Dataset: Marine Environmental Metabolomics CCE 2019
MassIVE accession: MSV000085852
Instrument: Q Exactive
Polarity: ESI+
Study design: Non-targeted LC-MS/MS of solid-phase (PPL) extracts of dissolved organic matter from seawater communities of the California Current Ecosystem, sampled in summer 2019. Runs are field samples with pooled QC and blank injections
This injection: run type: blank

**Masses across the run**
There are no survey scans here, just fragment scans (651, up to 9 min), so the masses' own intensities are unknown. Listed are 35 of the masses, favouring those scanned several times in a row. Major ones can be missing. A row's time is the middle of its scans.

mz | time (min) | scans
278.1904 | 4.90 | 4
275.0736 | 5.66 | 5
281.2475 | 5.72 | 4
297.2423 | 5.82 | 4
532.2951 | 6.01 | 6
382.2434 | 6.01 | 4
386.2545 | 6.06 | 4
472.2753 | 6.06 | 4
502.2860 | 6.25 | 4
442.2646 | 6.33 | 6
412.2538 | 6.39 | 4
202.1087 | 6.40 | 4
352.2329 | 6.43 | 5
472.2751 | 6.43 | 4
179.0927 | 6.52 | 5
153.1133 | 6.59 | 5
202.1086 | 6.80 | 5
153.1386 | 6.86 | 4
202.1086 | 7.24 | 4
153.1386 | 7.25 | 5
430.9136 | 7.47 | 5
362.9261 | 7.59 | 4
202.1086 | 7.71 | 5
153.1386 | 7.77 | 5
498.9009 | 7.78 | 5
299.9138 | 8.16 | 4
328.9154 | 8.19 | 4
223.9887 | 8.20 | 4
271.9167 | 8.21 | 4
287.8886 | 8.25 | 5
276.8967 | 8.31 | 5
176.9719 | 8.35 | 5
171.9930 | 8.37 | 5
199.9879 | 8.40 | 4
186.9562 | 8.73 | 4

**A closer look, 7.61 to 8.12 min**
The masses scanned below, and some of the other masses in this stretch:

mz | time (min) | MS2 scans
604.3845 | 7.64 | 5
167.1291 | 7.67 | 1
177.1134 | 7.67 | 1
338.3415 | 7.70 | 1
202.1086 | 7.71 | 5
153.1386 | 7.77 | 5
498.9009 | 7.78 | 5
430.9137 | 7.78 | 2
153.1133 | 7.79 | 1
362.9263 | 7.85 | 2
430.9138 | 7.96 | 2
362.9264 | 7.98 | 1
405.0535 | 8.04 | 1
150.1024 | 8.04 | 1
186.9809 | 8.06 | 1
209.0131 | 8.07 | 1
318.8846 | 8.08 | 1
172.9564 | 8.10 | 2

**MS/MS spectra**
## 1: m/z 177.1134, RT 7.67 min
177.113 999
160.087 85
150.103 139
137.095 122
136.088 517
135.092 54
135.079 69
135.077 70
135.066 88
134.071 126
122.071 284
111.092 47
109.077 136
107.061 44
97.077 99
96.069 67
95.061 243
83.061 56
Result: Ion formula C9H13N4+; adduct and structure open. Estimated probability 1.00.
Fragment ions: 177.113 C9H13N4+ precursor; 160.087 C9H10N3+ (NH3 lost); 150.103 C8H12N3+ (HCN lost); 137.095 C7H11N3+•; 136.088 C7H10N3+ (C2H3N lost); 135.092 C8H11N2+ (CH2N2 lost); 135.079 C7H9N3+•; 135.066 C6H7N4+ (C3H6 lost); 134.071 C7H8N3+ (C2H5N lost); 122.071 C6H8N3+ (C3H5N lost); 111.092 C6H11N2+ (C3H2N2 lost); 109.077 C6H9N2+ (C3H4N2 lost); 107.061 C6H7N2+ (C3H6N2 lost); 97.077 C5H9N2+ (C4H4N2 lost); 95.061 C5H7N2+ (C4H6N2 lost); 83.061 C4H7N2+ (C5H6N2 lost)

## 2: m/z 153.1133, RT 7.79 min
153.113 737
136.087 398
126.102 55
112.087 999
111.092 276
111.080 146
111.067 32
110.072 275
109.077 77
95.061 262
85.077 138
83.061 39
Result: Best ion formula, uncertain: C7H13N4+. Estimated probability 0.84.
Fragment ions: 153.113 C7H13N4+ precursor; 136.087 C7H10N3+ (NH3 lost); 126.102 C6H12N3+ (HCN lost); 112.087 C5H10N3+ (C2H3N lost); 111.092 C6H11N2+ (CH2N2 lost); 110.072 C5H8N3+ (C2H5N lost); 109.077 C6H9N2+ (CH4N2 lost); 95.061 C5H7N2+ (C2H6N2 lost); 85.077 C4H9N2+ (C3H4N2 lost)

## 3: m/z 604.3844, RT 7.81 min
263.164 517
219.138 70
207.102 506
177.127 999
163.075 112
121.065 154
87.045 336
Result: Likely Cc1cc(CCC(=O)OCCOCCOCCOC(=O)CCc2cc(C)c(O)c(C(C)(C)C)c2)cc(C(C)(C)C)c1O (C34H50O8, [M+NH4]+). Estimated probability 0.85.
Fragment ions: 263.164 C16H23O3+; 219.138 C14H19O2+; 207.102 C12H15O3+; 177.127 C12H17O+; 163.075 C10H11O2+; 121.065 C8H9O+; 87.045 C4H7O2+
Chance of each structure for C34H50O8 [M+NH4]+: 0.85 Cc1cc(CCC(=O)OCCOCCOCCOC(=O)CCc2cc(C)c(O)c(C(C)(C)C)c2)cc(C(C)(C)C)c1O; 0.15 other

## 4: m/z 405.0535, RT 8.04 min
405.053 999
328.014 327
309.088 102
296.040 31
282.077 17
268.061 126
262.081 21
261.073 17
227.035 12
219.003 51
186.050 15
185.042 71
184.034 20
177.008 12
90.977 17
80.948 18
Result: Tentative formulas, best first: C13H17N4O7S2+, score 0.39.

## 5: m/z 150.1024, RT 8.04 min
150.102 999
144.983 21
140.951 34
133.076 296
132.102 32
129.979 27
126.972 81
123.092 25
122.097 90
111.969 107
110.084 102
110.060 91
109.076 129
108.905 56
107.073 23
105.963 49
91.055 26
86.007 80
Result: Ion formula C8H12N3+; adduct and structure open.

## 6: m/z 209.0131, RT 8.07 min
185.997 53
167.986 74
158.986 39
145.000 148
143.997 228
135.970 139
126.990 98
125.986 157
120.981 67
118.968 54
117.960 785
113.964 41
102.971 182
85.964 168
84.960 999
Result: Likely inorganic or metal-containing ion. Estimated probability 0.80.

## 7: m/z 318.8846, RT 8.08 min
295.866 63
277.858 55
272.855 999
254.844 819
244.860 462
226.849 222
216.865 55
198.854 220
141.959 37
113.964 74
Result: Likely inorganic or metal-containing ion. Estimated probability 0.80.

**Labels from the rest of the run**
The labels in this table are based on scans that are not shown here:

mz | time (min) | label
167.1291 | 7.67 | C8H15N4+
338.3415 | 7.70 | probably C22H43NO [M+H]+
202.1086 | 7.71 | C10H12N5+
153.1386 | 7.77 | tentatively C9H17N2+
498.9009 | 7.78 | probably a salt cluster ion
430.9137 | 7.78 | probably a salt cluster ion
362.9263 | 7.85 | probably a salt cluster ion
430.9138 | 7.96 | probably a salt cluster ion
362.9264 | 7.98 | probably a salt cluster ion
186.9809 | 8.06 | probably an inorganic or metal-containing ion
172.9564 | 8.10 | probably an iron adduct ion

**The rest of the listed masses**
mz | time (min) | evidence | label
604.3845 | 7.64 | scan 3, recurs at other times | likely Cc1cc(CCC(=O)OCCOCCOCCOC(=O)CCc2cc(C)c(O)c(C(C)(C)C)c2)cc(C(C)(C)C)c1O, C34H50O8 [M+NH4]+, usually a lab contaminant (perhaps background, or a peak's tail)
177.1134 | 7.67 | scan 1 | C9H13N4+
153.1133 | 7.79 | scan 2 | tentatively C7H13N4+
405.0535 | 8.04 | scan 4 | not assigned
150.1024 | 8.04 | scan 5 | probably C8H12N3+
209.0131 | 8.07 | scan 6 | probably an inorganic or metal-containing ion
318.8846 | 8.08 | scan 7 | probably an inorganic or metal-containing ion